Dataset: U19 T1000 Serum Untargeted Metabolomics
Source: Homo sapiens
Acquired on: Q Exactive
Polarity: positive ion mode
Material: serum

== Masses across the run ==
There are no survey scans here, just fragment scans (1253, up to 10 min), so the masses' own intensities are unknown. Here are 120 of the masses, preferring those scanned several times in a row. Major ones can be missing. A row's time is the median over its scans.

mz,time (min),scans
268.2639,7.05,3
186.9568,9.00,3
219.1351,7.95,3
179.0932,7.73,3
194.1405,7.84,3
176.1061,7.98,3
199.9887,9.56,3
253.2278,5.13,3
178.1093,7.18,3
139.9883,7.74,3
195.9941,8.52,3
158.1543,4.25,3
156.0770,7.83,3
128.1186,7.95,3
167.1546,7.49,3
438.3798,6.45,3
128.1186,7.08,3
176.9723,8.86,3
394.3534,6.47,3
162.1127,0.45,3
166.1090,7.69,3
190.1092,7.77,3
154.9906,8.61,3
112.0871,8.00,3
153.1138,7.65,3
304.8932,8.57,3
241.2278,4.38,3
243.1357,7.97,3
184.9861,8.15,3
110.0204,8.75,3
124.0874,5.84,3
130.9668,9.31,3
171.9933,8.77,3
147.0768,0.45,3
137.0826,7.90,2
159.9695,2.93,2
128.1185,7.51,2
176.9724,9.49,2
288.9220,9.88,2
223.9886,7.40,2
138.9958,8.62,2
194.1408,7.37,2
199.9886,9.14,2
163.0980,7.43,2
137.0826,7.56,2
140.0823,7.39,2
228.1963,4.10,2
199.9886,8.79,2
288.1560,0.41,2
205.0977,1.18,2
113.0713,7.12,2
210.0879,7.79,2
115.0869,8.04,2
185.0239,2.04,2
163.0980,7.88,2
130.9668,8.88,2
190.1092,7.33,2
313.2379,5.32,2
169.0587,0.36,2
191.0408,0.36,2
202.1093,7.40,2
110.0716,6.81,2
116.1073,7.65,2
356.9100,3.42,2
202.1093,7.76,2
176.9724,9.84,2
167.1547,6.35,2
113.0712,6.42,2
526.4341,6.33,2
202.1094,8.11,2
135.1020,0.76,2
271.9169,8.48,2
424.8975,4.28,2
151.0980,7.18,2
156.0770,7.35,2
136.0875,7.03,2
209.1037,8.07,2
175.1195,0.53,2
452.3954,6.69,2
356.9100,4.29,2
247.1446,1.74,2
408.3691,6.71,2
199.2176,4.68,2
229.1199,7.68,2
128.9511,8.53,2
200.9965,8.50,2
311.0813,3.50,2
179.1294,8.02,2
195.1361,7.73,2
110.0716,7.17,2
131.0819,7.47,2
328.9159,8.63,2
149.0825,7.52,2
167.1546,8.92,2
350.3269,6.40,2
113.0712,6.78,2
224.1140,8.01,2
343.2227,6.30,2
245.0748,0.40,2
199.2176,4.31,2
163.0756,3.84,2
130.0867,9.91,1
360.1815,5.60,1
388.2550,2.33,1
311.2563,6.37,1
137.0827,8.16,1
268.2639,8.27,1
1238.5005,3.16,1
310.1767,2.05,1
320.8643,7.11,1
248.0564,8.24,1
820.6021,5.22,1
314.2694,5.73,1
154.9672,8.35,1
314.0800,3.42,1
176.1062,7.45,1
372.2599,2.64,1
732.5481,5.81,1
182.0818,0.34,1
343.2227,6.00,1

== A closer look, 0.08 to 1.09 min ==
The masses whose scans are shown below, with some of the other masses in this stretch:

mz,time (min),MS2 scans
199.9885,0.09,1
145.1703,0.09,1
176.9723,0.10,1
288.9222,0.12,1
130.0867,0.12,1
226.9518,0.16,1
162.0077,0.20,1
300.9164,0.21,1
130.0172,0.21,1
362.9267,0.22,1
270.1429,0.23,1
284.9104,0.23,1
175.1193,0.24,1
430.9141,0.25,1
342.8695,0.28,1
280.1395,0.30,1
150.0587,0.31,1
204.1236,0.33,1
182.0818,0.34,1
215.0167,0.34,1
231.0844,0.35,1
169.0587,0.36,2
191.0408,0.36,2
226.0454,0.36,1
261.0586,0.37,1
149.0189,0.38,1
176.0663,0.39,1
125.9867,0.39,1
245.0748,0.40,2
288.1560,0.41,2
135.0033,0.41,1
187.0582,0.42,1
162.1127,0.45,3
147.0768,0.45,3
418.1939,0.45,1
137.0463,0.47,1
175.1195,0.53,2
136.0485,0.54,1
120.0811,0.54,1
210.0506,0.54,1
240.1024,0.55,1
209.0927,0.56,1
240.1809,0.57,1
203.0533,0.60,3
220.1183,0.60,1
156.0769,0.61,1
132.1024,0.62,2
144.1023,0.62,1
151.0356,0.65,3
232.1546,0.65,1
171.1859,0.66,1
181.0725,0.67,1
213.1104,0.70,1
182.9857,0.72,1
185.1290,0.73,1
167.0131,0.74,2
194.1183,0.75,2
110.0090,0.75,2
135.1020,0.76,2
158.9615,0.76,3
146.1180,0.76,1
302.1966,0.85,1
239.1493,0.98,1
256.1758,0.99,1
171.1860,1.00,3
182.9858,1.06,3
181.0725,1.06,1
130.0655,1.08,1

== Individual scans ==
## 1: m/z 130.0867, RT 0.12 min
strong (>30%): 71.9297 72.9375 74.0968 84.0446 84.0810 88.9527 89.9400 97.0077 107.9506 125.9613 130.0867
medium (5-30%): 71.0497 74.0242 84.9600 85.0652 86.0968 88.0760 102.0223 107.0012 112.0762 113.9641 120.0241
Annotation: Likely formula C6H11NO2 ([M+H]+, ion C6H12NO2+).

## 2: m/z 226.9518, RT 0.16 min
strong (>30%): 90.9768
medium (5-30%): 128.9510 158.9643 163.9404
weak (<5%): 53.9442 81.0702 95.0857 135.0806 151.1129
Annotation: Reads as salt cluster ion. Estimated probability 0.80.

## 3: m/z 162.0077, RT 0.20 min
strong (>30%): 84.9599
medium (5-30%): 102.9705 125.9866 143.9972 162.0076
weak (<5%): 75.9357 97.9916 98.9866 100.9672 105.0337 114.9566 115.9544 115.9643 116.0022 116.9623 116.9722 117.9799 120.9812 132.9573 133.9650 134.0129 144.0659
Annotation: Reads as inorganic or metal-containing ion. Estimated probability 0.80.

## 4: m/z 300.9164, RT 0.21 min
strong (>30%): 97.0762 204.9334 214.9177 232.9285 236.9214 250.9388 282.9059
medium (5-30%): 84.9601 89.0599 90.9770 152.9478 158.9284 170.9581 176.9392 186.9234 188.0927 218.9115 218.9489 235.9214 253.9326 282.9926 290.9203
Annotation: Reads as inorganic or metal-containing ion. Estimated probability 0.80.

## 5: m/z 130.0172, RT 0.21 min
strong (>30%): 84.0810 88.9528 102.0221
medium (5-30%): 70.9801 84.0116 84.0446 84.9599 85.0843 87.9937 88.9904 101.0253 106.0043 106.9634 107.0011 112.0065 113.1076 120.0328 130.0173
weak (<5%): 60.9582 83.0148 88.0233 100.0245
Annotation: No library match. No formula scored well. Losses from the precursor: CO to 102.0221, C2H7N to 84.9599.

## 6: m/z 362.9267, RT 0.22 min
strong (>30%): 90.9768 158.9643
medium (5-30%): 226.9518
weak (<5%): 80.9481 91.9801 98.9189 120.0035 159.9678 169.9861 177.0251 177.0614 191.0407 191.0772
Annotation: Reads as salt cluster ion. Estimated probability 0.94.

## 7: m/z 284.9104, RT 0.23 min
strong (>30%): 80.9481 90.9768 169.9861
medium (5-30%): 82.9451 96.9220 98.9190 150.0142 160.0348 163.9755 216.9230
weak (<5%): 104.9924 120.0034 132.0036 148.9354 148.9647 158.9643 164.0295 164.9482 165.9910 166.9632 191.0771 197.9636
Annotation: Reads as salt cluster ion (C3H3O6ClNa5+). This scan alone may not settle the call. Estimated probability 0.90.

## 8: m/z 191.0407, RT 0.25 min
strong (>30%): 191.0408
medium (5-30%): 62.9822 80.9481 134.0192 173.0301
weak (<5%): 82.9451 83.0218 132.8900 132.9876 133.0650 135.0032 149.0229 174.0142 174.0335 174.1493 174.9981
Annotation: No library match. No formula scored well. Losses from the precursor: H2O to 173.0301.

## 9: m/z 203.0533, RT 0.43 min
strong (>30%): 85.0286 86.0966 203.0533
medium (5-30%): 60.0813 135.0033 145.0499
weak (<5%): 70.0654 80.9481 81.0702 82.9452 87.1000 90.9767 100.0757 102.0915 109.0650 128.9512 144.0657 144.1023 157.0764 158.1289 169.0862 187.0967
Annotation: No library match. No formula scored well. By mass alone: 85.0286 C4H5O2+.

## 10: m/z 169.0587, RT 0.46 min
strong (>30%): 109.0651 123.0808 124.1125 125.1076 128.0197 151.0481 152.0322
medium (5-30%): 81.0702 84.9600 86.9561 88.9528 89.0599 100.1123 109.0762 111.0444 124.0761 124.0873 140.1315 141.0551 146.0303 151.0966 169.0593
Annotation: Likely formula C5H10N2O3 ([M+Na]+, ion C5H10N2NaO3+). Much of the strong signal is not assigned to this ion.

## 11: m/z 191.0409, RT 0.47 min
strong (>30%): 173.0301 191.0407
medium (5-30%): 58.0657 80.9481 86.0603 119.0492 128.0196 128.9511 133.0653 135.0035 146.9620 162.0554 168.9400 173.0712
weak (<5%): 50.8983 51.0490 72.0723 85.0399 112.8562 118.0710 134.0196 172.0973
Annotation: Comes out with scan 10, and the two masses fit one molecule, C5H10N2O3, as [M+Na]+ there and [M+2Na-H]+ here. Without that clue: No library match. No formula scored well. Losses from the precursor: H2O to 173.0301.

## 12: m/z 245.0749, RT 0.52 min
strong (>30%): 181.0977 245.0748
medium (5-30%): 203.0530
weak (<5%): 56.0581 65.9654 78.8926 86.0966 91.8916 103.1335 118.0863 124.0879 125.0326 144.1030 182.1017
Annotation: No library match. No formula scored well. By mass alone: 118.0863 C5H12NO2+.

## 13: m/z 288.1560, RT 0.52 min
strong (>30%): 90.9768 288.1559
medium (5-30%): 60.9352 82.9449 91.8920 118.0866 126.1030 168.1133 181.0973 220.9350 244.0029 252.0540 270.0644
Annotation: Ion formula probably C12H22N3O5+. Another ion of the same compound would help confirm this.

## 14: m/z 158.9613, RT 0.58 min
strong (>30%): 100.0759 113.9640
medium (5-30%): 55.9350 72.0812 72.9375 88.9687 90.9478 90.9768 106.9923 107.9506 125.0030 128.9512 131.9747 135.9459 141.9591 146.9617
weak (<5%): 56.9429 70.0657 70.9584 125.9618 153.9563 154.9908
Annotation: Reads as salt cluster ion. Estimated probability 0.80.

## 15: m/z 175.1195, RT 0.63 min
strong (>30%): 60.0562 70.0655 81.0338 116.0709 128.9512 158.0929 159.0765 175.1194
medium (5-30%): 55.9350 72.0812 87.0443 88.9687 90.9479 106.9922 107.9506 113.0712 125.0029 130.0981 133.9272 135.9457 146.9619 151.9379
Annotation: Likely Arginine, NC(N)=NCCCC(N)C(=O)O (C6H14N4O2, [M+H]+). Estimated probability 0.81. Likely class: Carboxylic acids and derivatives.
Annotated peaks:
m/z 175.1194 C6H15N4O2+ (precursor)
m/z 158.0929 C6H12N3O2+ loss of NH3
m/z 130.0981 C5H12N3O+ loss of CH3NO
m/z 116.0709 C5H10NO2+ (piece *CCCC(N)C(=O)O)
m/z 113.0712 C5H9N2O+ loss of CH6N2O
m/z 87.0443 C4H7O2+ loss of C2H8N4
m/z 72.0812 C4H10N+
m/z 70.0655 C4H8N+
Possible structures for C6H14N4O2 [M+H]+ (probability):
81% Arginine, NC(N)=NCCCC(N)C(=O)O
19% none of these

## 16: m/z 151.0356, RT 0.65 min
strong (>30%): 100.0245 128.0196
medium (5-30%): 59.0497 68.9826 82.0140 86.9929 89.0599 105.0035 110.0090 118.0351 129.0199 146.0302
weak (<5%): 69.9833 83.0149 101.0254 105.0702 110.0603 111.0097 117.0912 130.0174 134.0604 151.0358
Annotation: Reads as magnesium adduct ion (MgC5H7N2O2+). Estimated probability 0.79.

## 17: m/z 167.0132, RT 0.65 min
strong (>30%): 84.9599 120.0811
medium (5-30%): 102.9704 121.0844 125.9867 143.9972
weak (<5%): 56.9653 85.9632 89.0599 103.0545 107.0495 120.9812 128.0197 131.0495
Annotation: Reads as calcium adduct ion (CaC5H7N2O2+). Estimated probability 0.86.

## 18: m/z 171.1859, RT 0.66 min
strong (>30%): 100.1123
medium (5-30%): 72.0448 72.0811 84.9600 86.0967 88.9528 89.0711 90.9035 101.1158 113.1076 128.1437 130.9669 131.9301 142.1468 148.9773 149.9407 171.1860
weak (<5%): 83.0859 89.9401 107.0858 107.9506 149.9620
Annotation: Likely formula C10H22N2 ([M+H]+, ion C10H23N2+). Estimated probability 0.86.
Annotated peaks:
m/z 171.1860 C10H23N2+ (precursor)
m/z 128.1437 C8H18N+ loss of C2H5N
m/z 113.1076 C6H13N2+ loss of C4H10
m/z 100.1123 C6H14N+ loss of C4H9N
m/z 86.0967 C5H12N+ loss of C5H11N
m/z 72.0811 C4H10N+ loss of C6H13N
Possible structures for C10H22N2 [M+H]+ (probability):
17% N,N,N',N'-tetraethylethene-1,2-diamine, CCN(C=CN(CC)CC)CC
83% none of these

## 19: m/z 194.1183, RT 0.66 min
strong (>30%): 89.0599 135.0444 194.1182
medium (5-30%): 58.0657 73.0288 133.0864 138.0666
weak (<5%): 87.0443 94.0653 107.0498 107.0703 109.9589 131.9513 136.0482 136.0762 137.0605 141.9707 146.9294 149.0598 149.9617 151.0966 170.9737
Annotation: Ion formula probably C11H16NO2+. Estimated probability 0.66.
Annotated peaks:
m/z 194.1182 C11H16NO2+ (precursor)
m/z 149.0598 C9H9O2+ loss of C2H7N
m/z 137.0605 C8H9O2+ loss of C3H7N
m/z 136.0762 C8H10NO+ loss of C3H6O
m/z 135.0444 C8H7O2+ loss of C3H9N
m/z 107.0498 C7H7O+ loss of C4H9NO
m/z 94.0653 C6H8N+
m/z 87.0443 C4H7O2+
m/z 73.0288 C3H5O2+
m/z 58.0657 C3H8N+
Possible structures for C11H16NO2 [M]+ (probability):
38% (3-carboxyphenyl)methyl-trimethylazanium, C[N+](C)(C)Cc1cccc(C(=O)O)c1
5% (4-carboxyphenyl)methyl-trimethylazanium, C[N+](C)(C)Cc1ccc(C(=O)O)cc1
57% none of these

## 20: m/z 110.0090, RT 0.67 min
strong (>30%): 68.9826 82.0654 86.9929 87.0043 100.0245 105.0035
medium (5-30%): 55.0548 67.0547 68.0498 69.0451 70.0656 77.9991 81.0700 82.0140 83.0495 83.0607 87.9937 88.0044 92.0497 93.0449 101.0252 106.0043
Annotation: Reads as magnesium adduct ion (MgC3H4NO2+). Estimated probability 0.96.

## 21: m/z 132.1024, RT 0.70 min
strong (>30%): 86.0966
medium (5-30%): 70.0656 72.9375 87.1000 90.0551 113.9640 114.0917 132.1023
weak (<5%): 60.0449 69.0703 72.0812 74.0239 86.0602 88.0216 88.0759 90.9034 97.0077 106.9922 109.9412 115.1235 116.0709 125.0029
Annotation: Tentatively Leucine, CC(C)CC(N)C(=O)O or a related isomer (C6H13NO2, [M+H]+). Estimated probability 0.68. Likely class: Carboxylic acids and derivatives.
Annotated peaks:
m/z 132.1023 C6H14NO2+ (precursor)
m/z 116.0709 C5H10NO2+ loss of CH4
m/z 114.0917 C6H12NO+ loss of H2O
m/z 90.0551 C3H8NO2+ loss of C3H6
m/z 86.0966 C5H12N+ loss of CH2O2
m/z 70.0656 C4H8N+ loss of C2H6O2
m/z 69.0703 C5H9+ loss of CH5NO2

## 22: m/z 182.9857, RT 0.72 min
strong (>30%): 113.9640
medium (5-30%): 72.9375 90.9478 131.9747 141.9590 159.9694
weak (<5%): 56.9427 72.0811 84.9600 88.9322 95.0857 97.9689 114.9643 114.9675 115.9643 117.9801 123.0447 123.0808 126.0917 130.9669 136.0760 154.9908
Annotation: Reads as inorganic or metal-containing ion. Estimated probability 0.80.

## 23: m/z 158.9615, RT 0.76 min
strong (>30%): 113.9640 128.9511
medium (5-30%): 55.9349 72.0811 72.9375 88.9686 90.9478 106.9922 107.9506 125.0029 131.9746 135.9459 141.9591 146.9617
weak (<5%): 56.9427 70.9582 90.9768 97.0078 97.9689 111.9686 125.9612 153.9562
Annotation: Reads as salt cluster ion. Estimated probability 0.80.

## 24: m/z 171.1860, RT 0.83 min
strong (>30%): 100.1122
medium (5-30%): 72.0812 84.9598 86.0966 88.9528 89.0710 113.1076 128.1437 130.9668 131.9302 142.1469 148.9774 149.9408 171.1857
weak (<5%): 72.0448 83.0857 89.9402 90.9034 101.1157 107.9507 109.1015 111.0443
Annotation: Likely formula C10H22N2 ([M+H]+, ion C10H23N2+). Estimated probability 0.87.
Annotated peaks:
m/z 171.1857 C10H23N2+ (precursor)
m/z 128.1437 C8H18N+ loss of C2H5N
m/z 113.1076 C6H13N2+ loss of C4H10
m/z 100.1122 C6H14N+ loss of C4H9N
m/z 86.0966 C5H12N+ loss of C5H11N
m/z 72.0812 C4H10N+ loss of C6H13N
Possible structures for C10H22N2 [M+H]+ (probability):
17% N,N,N',N'-tetraethylethene-1,2-diamine, CCN(C=CN(CC)CC)CC
83% none of these

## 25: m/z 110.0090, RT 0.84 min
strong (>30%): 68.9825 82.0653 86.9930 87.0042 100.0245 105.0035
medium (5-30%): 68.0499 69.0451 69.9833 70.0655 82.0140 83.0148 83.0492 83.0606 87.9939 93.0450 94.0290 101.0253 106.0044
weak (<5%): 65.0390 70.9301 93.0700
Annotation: Reads as magnesium adduct ion (MgC3H4NO2+). Estimated probability 0.96.

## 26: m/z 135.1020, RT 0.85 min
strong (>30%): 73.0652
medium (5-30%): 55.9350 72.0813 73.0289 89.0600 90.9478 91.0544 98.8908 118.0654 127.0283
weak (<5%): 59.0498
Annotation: Likely 2-(2-Ethoxyethoxy)ethanol, CCOCCOCCO (C6H14O3, [M+H]+). Estimated probability 0.81. Likely class: Organooxygen compounds.
Annotated peaks:
m/z 89.0600 C4H9O2+ loss of C2H6O
m/z 73.0652 C4H9O+ (piece *CCOCC)
m/z 73.0289 C3H5O2+
m/z 59.0498 C3H7O+ loss of C3H8O2
Possible structures for C6H14O3 [M+H]+ (probability):
81% 2-(2-Ethoxyethoxy)ethanol, CCOCCOCCO
19% none of these

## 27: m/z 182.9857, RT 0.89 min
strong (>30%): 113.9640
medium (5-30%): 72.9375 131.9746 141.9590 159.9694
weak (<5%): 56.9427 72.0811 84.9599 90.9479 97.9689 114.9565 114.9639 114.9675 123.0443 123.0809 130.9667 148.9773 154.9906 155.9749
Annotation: Reads as inorganic or metal-containing ion. Estimated probability 0.80.

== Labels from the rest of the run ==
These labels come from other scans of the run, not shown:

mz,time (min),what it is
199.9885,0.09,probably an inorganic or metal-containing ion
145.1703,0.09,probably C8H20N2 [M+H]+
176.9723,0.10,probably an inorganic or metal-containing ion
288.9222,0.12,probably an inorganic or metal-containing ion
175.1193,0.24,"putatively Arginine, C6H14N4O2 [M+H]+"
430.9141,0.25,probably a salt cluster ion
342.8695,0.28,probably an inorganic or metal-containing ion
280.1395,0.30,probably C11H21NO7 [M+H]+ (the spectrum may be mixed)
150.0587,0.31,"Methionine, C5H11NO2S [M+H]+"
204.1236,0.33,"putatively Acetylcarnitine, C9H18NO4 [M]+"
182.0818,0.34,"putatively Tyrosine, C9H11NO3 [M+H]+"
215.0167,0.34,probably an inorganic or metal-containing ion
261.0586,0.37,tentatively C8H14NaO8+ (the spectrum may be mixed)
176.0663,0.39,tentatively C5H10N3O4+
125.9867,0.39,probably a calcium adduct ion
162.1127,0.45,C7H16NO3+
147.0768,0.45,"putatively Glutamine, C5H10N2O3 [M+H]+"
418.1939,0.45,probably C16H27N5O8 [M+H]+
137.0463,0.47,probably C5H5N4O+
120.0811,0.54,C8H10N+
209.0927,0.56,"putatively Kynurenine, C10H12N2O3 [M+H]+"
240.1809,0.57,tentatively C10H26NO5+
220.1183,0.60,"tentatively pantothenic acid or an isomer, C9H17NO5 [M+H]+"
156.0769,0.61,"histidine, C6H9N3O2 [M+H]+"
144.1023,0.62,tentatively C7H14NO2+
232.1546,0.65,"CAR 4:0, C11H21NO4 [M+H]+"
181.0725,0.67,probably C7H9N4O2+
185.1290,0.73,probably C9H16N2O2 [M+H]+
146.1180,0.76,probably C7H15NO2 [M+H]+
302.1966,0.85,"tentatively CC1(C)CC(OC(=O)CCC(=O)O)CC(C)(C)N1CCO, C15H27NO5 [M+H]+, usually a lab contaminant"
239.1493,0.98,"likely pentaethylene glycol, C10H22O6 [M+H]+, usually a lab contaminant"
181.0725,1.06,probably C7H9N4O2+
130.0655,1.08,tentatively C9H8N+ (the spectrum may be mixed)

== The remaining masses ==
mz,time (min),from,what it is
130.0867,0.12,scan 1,probably C6H11NO2 [M+H]+
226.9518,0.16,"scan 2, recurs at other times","probably a salt cluster ion (perhaps background, or a peak's tail)"
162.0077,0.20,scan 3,probably an inorganic or metal-containing ion
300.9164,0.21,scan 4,probably an inorganic or metal-containing ion
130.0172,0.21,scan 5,unlabelled
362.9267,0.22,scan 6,probably a salt cluster ion
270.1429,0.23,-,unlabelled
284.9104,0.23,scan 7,probably a salt cluster ion
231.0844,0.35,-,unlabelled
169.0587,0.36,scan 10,probably C5H10N2O3 [M+Na]+ (the spectrum may be mixed)
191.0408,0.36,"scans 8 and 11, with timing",probably [M+2Na-H]+ of the molecule that gives 169.0587 (C5H10N2O3)
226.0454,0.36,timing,probably [M+2Na-H]+ of the molecule that gives 182.0818 (putatively Tyrosine)
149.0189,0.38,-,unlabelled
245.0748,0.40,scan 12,unlabelled
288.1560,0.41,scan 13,tentatively C12H22N3O5+
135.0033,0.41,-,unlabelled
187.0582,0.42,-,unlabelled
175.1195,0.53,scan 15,"likely Arginine, C6H14N4O2 [M+H]+"
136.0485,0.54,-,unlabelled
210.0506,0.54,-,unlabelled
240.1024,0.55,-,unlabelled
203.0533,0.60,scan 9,unlabelled
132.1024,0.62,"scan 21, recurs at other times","tentatively Leucine or an isomer, C6H13NO2 [M+H]+ (perhaps background, or a peak's tail)"
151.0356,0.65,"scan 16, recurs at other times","probably a magnesium adduct ion (perhaps background, or a peak's tail)"
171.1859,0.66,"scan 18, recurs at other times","probably C10H22N2 [M+H]+ (perhaps background, or a peak's tail)"
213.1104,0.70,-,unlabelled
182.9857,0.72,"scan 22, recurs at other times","probably an inorganic or metal-containing ion (perhaps background, or a peak's tail)"
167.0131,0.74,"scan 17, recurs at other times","probably a calcium adduct ion (perhaps background, or a peak's tail)"
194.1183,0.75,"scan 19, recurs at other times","tentatively C11H16NO2+ (perhaps background, or a peak's tail)"
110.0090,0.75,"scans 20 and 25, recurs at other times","probably a magnesium adduct ion (perhaps background, or a peak's tail)"
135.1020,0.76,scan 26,"likely 2-(2-Ethoxyethoxy)ethanol, C6H14O3 [M+H]+, usually a lab contaminant"
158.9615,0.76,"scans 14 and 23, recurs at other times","probably a salt cluster ion (perhaps background, or a peak's tail)"
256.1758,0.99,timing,"probably [M+NH4]+ of the molecule that gives 239.1493 (likely pentaethylene glycol), usually a lab contaminant"
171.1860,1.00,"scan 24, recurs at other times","probably C10H22N2 [M+H]+ (perhaps background, or a peak's tail)"
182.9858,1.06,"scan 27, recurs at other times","probably an inorganic or metal-containing ion (perhaps background, or a peak's tail)"

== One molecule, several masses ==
- At 0.34 min, 2 masses probably come from one molecule, putatively Tyrosine (C9H11NO3): 182.0818 [M+H]+ and 226.0454 [M+2Na-H]+.
- At 0.36 min, 2 masses probably come from one molecule, C5H10N2O3: 169.0587 [M+Na]+ and 191.0408 [M+2Na-H]+.
- At 0.98 min, 2 masses probably come from one molecule, likely pentaethylene glycol (C10H22O6), usually a lab contaminant: 239.1493 [M+H]+ and 256.1758 [M+NH4]+.